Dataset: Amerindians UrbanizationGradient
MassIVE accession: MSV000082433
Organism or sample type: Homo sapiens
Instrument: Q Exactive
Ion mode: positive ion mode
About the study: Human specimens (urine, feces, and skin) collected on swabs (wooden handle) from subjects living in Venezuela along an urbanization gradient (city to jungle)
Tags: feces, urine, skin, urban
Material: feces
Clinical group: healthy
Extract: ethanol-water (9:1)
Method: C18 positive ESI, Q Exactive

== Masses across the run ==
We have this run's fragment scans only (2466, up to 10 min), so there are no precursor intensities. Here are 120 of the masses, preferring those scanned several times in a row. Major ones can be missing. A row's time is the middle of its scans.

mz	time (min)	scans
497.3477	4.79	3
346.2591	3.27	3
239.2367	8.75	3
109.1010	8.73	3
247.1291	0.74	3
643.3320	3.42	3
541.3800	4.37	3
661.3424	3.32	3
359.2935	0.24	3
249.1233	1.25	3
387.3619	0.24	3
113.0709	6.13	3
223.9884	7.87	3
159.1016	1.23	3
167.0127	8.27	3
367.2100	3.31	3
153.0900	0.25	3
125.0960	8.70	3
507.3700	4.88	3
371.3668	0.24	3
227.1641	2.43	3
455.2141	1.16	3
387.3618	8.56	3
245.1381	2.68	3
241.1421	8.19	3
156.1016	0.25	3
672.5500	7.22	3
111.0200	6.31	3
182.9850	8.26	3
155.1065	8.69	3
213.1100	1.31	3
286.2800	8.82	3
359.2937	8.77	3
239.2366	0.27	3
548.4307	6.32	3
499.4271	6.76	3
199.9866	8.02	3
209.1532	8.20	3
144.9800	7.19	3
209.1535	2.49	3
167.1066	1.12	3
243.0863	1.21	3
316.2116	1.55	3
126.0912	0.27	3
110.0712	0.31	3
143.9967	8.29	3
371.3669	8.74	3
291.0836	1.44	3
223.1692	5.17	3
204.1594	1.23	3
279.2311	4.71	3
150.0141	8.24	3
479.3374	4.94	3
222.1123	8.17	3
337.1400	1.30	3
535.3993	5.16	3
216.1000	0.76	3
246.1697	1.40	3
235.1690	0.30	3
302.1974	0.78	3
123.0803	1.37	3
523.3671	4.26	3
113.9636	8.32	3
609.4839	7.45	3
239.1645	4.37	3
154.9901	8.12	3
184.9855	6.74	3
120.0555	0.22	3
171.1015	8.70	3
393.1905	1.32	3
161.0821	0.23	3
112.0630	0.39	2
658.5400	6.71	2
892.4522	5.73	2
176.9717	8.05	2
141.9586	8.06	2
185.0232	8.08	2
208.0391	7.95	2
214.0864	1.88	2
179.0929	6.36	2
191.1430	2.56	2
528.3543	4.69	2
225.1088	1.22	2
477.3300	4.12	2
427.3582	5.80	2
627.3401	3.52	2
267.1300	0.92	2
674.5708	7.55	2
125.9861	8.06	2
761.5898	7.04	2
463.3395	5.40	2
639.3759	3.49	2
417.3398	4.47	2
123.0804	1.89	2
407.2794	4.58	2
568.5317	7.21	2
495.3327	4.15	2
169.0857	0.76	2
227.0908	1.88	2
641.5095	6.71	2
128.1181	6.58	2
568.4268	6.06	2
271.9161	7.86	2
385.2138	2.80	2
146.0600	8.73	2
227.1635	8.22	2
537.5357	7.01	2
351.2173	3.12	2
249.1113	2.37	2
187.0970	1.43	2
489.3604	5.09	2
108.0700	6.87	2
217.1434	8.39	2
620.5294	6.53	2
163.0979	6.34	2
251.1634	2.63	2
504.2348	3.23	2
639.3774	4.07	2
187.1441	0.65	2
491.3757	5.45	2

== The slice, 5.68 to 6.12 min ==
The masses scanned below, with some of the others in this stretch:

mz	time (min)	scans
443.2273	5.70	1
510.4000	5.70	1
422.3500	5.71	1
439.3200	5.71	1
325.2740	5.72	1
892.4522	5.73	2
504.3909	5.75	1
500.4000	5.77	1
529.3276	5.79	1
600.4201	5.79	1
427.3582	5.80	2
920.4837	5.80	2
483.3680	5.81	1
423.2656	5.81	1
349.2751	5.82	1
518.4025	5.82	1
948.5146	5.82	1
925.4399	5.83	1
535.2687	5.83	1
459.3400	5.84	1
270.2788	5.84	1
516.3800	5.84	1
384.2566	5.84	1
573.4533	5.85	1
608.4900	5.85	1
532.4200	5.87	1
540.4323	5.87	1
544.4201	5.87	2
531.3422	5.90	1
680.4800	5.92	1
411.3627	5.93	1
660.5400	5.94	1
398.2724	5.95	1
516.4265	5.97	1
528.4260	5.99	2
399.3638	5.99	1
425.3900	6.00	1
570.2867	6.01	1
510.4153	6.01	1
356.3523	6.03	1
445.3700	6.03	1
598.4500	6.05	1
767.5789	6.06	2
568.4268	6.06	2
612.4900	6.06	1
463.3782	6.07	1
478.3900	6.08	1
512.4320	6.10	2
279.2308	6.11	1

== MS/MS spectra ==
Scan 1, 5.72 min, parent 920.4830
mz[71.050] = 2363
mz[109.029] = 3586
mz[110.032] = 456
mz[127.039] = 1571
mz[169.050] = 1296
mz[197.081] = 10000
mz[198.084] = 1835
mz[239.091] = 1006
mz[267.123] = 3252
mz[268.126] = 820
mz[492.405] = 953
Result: Fragment formulas: 267.123 C14H19O5+, 197.081 C10H13O4+, 169.050 C8H9O4+, 127.039 C6H7O3+, 109.029 C6H5O2+, 71.050 C4H7O+. C44H74NO19+; most likely C44H70O19 as [M+NH4]+. No structure assigned.
Ranked candidates for C44H70O19 [M+NH4]+:
CC(C)C(=O)OCC1OC(OC2(COC(=O)C(C)C)OC(COC(=O)C(C)C)C(OC(=O)C(C)C)C2OC(=O)C(C)C)C(OC(=O)C(C)C)C(OC(=O)C(C)C)C1OC(=O)C(C)C, p=0.24
CC(C)C(=O)OCC1OC(OC2OC(COC(=O)C(C)C)C(OC(=O)C(C)C)C(OC(=O)C(C)C)C2OC(=O)C(C)C)C(OC(=O)C(C)C)C(OC(=O)C(C)C)C1OC(=O)C(C)C, p=0.11
CC(C)C(=O)OCC1OC(OC2C(COC(=O)C(C)C)OC(OC(=O)C(C)C)C(OC(=O)C(C)C)C2OC(=O)C(C)C)C(OC(=O)C(C)C)C(OC(=O)C(C)C)C1OC(=O)C(C)C, p=0.10
CCCC(=O)OCC1OC(OC2C(COC(=O)CCC)OC(OC(=O)CCC)C(OC(=O)CCC)C2OC(=O)CCC)C(OC(=O)CCC)C(OC(=O)CCC)C1OC(=O)CCC, p=0.06
CCCC(=O)OCC1OC(OC2(COC(=O)CCC)OC(COC(=O)CCC)C(OC(=O)CCC)C2OC(=O)CCC)C(OC(=O)CCC)C(OC(=O)CCC)C1OC(=O)CCC, p=0.06
other, p=0.43

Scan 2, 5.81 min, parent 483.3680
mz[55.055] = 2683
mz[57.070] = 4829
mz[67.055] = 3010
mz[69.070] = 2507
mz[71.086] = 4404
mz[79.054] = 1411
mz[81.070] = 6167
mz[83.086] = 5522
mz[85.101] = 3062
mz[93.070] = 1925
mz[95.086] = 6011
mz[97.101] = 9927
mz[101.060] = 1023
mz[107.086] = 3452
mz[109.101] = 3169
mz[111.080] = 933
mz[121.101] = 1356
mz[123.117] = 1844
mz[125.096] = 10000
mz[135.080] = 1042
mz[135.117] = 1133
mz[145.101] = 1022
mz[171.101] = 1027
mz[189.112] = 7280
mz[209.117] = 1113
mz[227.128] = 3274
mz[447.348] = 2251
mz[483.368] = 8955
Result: Neutral losses: 2 H2O to 447.348. Tentative composition C28H51O6+. May be an in-source fragment.

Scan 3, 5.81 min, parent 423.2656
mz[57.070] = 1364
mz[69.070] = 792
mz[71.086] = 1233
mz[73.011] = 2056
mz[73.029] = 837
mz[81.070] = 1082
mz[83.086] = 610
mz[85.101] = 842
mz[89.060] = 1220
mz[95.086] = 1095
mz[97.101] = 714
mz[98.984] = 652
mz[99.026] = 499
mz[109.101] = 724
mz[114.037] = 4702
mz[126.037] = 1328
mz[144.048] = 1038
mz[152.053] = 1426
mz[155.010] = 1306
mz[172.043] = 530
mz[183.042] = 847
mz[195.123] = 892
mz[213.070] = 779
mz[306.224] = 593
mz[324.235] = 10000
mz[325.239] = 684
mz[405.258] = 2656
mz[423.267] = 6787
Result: By mass alone: 95.086 C7H11+, 89.060 C4H9O2+, 81.070 C6H9+, 71.086 C5H11+, 57.070 C4H9+. Tentative formulas, best first: C23H39N2O3S+, score 0.15. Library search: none.

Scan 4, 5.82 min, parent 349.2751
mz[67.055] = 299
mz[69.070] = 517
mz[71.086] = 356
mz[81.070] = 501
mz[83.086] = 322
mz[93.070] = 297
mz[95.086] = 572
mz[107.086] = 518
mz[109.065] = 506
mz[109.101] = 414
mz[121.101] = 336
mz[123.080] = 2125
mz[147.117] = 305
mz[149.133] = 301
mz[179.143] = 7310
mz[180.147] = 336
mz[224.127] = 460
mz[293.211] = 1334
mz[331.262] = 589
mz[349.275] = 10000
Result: Fragments: 331.262 C22H35O2+, 293.211 C18H29O3+, 179.143 C12H19O+, 123.080 C8H11O+, 107.086 C8H11+, 95.086 C7H11+. Composition C22H37O3+; not identified further.

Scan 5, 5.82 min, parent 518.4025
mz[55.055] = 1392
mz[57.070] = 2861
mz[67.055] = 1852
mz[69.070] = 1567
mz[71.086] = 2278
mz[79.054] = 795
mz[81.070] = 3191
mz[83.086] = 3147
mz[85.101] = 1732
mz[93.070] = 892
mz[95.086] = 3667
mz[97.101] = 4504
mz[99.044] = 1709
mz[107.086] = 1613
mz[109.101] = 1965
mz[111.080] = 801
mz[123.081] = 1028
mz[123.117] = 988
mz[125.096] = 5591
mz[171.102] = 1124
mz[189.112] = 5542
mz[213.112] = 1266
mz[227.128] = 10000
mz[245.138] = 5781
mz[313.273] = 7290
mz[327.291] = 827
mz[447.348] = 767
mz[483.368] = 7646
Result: Neutral losses: H2O + NH3 to 483.368. Tentative composition C28H56NO7+.

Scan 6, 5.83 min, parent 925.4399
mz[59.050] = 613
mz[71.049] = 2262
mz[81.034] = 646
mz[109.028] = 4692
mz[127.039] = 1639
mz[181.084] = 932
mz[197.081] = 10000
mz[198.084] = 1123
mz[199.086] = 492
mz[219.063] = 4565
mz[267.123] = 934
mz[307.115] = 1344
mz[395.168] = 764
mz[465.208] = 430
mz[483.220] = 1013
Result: Comes out with scan 1, and the two masses fit one molecule, C44H70O19, as [M+NH4]+ there and [M+Na]+ here. The ion is then C44H70NaO19+.
Ranked candidates for C44H70O19 [M+Na]+:
CC(C)C(=O)OCC1OC(OC2(COC(=O)C(C)C)OC(COC(=O)C(C)C)C(OC(=O)C(C)C)C2OC(=O)C(C)C)C(OC(=O)C(C)C)C(OC(=O)C(C)C)C1OC(=O)C(C)C, p=0.24
CCCC(=O)OCC1OC(OC2C(COC(=O)CCC)OC(COC(=O)CCC)(OC(=O)CCC)C2OC(=O)CCC)C(OC(=O)CCC)C(OC(=O)CCC)C1OC(=O)CCC, p=0.11
CC(C)C(=O)OCC1OC(OC2C(COC(=O)C(C)C)OC(OC(=O)C(C)C)C(OC(=O)C(C)C)C2OC(=O)C(C)C)C(OC(=O)C(C)C)C(OC(=O)C(C)C)C1OC(=O)C(C)C, p=0.08
CC(C)C(=O)OCC1OC(OC2OC(COC(=O)C(C)C)C(OC(=O)C(C)C)C(OC(=O)C(C)C)C2OC(=O)C(C)C)C(OC(=O)C(C)C)C(OC(=O)C(C)C)C1OC(=O)C(C)C, p=0.07
CCCC(=O)OCC1OC(OC2(COC(=O)CCC)OC(COC(=O)CCC)C(OC(=O)CCC)C2OC(=O)CCC)C(OC(=O)CCC)C(OC(=O)CCC)C1OC(=O)CCC, p=0.07
other, p=0.43

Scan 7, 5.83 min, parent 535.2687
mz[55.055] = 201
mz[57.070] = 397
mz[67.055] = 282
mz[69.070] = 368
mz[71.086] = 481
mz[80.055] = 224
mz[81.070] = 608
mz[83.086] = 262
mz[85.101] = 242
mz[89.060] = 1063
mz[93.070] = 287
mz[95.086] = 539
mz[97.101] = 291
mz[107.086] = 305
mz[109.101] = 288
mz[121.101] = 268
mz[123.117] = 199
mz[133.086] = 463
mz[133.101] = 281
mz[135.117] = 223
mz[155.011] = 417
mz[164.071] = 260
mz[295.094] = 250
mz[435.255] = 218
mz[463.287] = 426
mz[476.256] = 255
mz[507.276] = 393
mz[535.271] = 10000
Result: Neutral losses: CO to 507.276. By mass alone: 95.086 C7H11+, 89.060 C4H9O2+, 81.070 C6H9+, 71.086 C5H11+, 57.070 C4H9+. Possible markers: 89.060 (polyethylene glycol unit). Tentative formulas, best first: C32H39O7+, score 0.53. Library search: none.

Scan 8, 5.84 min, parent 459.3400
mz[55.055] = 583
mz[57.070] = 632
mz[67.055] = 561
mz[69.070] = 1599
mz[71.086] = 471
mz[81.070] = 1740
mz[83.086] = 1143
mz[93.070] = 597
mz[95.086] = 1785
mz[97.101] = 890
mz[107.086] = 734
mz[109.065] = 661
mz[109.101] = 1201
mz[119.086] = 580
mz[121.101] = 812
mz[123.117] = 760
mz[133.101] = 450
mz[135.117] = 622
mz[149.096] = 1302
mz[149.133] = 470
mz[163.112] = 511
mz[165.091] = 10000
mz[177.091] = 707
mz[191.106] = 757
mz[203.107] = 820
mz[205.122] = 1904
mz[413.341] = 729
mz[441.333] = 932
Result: By mass alone: 149.096 C10H13O+, 109.101 C8H13+, 95.086 C7H11+, 81.070 C6H9+, 69.070 C5H9+. Tentative formulas, best first: C24H47N2O6+, score 0.36. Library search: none.

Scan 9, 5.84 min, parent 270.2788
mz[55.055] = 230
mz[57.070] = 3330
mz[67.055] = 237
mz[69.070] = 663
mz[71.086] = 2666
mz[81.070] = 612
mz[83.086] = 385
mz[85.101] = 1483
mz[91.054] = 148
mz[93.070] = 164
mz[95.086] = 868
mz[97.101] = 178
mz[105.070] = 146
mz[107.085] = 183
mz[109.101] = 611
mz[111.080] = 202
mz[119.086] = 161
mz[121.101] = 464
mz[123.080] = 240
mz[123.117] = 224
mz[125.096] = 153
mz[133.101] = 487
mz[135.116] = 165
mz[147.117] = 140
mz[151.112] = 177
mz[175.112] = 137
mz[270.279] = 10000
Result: Fragments: 95.086 C7H11+, 85.101 C6H13+, 81.070 C6H9+, 71.086 C5H11+, 69.070 C5H9+, 57.070 C4H9+. Tentative composition C17H36NO+.

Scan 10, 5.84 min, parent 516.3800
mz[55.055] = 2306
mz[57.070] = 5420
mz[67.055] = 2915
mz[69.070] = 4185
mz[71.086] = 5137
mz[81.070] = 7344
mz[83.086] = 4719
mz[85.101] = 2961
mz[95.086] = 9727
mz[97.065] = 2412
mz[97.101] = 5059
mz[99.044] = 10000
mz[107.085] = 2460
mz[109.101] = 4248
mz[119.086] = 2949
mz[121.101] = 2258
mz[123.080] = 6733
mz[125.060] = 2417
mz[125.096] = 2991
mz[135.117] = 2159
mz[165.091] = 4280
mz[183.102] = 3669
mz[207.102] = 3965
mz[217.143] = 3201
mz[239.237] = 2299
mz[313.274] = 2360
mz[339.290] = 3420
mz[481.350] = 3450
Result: By mass alone: 97.101 C7H13+, 95.086 C7H11+, 81.070 C6H9+, 71.086 C5H11+, 57.070 C4H9+. Tentative formulas, best first: C28H55NO5P+, score 0.22. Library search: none.

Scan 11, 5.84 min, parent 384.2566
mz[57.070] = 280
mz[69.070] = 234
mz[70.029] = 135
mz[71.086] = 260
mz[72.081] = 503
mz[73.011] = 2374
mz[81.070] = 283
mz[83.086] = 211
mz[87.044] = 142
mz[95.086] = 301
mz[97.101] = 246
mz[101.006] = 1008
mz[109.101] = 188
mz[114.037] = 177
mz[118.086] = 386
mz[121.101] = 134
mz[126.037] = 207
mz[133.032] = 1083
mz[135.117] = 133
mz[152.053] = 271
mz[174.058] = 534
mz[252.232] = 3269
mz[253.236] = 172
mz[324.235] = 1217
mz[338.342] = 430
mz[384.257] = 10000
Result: Neutral losses: C2H4O2 to 324.235. Tentative formulas, best first: C21H38NO3S+, score 0.89. The first would be C21H37NO3S as [M+H]+. Assuming C21H38NO3S+: assigned ions: 324.235 C19H34NOS+, 252.232 C16H30NO+, 174.058 C7H12NO2S+, 133.032 C5H9O2S+, 101.006 C4H5OS+, 73.011 C3H5S+. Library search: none.

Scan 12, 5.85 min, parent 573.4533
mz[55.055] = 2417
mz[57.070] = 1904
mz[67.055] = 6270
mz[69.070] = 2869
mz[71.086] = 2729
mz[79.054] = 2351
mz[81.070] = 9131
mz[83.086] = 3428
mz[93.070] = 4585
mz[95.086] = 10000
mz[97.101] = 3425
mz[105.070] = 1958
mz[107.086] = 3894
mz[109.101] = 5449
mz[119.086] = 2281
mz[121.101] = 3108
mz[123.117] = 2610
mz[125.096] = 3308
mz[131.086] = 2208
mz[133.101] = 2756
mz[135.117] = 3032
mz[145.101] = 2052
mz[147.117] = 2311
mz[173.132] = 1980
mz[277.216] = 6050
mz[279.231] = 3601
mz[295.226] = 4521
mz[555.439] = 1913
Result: Tentative composition C36H61O5+.

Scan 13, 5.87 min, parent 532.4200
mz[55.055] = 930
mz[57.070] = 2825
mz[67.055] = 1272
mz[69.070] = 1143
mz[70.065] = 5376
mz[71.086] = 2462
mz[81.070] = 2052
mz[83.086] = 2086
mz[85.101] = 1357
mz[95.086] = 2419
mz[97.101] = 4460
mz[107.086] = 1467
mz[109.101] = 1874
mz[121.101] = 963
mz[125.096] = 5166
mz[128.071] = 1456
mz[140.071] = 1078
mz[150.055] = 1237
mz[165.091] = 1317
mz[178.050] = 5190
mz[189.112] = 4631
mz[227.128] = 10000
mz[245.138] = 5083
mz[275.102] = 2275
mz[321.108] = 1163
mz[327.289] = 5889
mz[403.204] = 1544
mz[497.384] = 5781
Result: Assigned ions: 327.289 C20H39O3+, 227.128 C12H19O4+. Composition C29H58NO7+; not identified further. Class: Glycerolipids.

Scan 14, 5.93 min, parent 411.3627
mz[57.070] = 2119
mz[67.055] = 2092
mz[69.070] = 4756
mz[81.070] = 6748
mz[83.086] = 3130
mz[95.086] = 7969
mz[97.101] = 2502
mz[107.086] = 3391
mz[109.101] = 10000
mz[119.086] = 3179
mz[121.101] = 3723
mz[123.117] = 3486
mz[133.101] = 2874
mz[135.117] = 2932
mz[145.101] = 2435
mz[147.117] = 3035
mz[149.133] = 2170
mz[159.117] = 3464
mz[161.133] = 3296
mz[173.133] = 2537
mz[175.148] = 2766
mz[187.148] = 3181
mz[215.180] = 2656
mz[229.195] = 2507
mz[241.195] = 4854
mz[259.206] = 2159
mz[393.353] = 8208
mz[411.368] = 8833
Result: Level 3: related to the [M+H-H2O]+ ion of 7alpha-Hydroxycholesterol, CC(C)CCCC(C)C1CCC2C3C(O)C=C4CC(O)CCC4(C)C3CCC12C, with +C2H2 (+26.0157 Da). 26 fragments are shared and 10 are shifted. That gives C29H47O+. Most simply C2H2 more (two carbons and a double bond), position undetermined. The formula is firmer than the structure.

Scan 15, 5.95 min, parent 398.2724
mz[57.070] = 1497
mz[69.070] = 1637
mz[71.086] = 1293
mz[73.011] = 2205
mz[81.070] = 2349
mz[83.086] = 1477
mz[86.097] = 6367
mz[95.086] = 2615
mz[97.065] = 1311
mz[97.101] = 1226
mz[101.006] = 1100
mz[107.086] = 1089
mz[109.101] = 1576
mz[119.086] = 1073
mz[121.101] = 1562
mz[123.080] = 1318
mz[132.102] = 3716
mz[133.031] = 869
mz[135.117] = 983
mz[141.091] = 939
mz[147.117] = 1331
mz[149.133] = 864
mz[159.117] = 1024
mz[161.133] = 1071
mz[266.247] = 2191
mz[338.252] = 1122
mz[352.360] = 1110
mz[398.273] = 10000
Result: Neutral losses: C2H4O2 to 338.252. By mass alone: 109.101 C8H13+, 95.086 C7H11+, 86.097 C5H12N+, 81.070 C6H9+, 69.070 C5H9+. Possible markers: 86.097 (leucine or isoleucine immonium). Tentative formulas, best first: C22H40NO3S+, score 0.81. The first would be C22H39NO3S as [M+H]+. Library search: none.

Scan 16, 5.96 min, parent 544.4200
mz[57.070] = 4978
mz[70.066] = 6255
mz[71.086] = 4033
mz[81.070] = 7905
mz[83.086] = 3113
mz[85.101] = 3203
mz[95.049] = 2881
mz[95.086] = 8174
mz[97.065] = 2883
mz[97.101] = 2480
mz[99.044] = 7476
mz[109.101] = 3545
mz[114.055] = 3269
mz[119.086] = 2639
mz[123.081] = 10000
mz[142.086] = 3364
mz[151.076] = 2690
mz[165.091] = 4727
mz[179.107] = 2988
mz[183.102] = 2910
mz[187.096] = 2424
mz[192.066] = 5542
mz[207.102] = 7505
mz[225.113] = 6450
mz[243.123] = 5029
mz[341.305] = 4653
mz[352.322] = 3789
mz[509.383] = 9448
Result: Assigned product ions: 509.383 C30H53O6+, 123.081 C8H11O+. Composition C30H58NO7+; not identified further.

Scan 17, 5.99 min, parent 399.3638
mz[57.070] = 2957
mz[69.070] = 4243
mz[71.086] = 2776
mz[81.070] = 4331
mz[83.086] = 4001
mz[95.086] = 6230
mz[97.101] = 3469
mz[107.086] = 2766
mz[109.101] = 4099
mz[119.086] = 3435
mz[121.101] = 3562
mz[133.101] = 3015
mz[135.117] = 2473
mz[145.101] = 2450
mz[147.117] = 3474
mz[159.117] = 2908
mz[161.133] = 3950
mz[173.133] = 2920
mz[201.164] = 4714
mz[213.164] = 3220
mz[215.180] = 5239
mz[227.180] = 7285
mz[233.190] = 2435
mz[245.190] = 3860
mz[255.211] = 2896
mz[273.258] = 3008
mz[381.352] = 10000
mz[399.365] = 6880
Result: Assigned product ions: 381.352 C28H45+, 227.180 C17H23+, 95.086 C7H11+. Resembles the [M+H-H2O]+ spectrum of 7alpha-Hydroxycholesterol (CC(C)CCCC(C)C1CCC2C3C(O)C=C4CC(O)CCC4(C)C3CCC12C, m/z 385.3465); the precursor differs by +CH2. (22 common, 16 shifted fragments) Ion formula C28H47O+. Most simply one more CH2 (methylated form or homolog), position undetermined. The formula is firmer than the structure.

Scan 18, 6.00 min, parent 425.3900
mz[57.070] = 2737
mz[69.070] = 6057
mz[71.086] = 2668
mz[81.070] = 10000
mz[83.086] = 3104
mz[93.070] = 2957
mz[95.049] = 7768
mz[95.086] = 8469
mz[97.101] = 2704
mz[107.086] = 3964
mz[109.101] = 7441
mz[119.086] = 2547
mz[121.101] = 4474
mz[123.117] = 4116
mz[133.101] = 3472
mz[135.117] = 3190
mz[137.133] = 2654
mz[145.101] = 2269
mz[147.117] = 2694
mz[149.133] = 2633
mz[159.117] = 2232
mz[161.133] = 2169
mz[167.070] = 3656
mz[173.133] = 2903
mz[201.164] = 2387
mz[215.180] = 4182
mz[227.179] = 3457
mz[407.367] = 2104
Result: Tentative composition C29H49N2+. This ion alone may not settle the call.

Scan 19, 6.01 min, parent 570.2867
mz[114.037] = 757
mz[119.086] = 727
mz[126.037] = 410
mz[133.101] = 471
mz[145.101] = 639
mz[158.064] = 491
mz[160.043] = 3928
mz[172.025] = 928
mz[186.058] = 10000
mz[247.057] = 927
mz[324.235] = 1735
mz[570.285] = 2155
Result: Tentative composition C28H44NO11+. This spectrum alone may not be enough to confirm it. Some main peaks are unassigned, so the spectrum may be mixed.

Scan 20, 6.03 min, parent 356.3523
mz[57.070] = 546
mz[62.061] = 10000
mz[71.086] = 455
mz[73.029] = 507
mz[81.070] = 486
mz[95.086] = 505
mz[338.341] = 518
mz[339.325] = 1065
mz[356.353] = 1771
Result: Assigned product ions: 339.325 C22H43O2+, 62.061 C2H8NO+, 57.070 C4H9+. Level 3: NAE 20:0 | C22H45NO2 | [M+H]+.

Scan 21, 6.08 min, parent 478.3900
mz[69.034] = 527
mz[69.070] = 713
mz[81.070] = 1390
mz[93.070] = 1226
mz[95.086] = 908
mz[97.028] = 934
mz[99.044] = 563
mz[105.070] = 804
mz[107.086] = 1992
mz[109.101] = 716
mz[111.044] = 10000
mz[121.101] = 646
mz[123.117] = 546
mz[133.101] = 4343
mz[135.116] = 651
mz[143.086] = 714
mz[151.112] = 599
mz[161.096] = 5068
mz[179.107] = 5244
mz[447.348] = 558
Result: C29H52NO4+; most likely C29H48O4 as [M+NH4]+. No structure assigned.

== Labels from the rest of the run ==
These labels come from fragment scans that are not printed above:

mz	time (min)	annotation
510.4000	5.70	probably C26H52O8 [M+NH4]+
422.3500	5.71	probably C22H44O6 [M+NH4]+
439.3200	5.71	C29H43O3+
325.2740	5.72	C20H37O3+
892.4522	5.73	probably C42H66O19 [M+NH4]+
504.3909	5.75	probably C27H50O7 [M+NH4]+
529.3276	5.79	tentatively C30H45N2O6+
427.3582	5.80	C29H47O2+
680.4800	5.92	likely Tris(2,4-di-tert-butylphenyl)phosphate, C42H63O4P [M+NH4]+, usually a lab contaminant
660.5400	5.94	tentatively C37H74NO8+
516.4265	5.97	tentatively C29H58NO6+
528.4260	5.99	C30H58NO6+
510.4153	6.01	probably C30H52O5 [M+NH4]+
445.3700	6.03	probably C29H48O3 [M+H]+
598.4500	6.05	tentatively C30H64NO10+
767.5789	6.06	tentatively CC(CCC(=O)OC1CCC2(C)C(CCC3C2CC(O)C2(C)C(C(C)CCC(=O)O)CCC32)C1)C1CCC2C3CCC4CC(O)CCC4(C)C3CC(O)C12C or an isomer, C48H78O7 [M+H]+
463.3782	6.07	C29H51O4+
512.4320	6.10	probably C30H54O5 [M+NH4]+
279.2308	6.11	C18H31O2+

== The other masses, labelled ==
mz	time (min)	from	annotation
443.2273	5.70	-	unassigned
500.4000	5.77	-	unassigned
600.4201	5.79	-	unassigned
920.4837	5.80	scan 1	probably C44H70O19 [M+NH4]+
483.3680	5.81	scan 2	tentatively C28H51O6+
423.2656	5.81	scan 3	unassigned
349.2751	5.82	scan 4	C22H37O3+
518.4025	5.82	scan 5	tentatively C28H56NO7+
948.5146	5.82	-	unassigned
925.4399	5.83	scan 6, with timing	probably [M+Na]+ of the molecule that gives 920.4837 (C44H70O19)
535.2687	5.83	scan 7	unassigned
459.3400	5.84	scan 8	unassigned
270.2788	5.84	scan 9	tentatively C17H36NO+
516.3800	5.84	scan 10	unassigned
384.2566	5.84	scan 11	unassigned
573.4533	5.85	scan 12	tentatively C36H61O5+
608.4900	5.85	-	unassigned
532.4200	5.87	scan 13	C29H58NO7+
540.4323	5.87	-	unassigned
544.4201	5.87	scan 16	C30H58NO7+
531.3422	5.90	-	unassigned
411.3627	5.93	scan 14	C29H47O+
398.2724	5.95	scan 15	unassigned
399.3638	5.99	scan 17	C28H47O+
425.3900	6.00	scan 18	tentatively C29H49N2+
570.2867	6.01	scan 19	tentatively C28H44NO11+ (the spectrum may be mixed)
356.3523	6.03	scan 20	NAE 20:0, C22H45NO2 [M+H]+
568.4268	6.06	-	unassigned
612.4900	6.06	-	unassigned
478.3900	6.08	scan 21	probably C29H48O4 [M+NH4]+

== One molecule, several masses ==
- At 5.80 min, 2 masses probably come from one molecule, C44H70O19: 920.4837 [M+NH4]+ and 925.4399 [M+Na]+.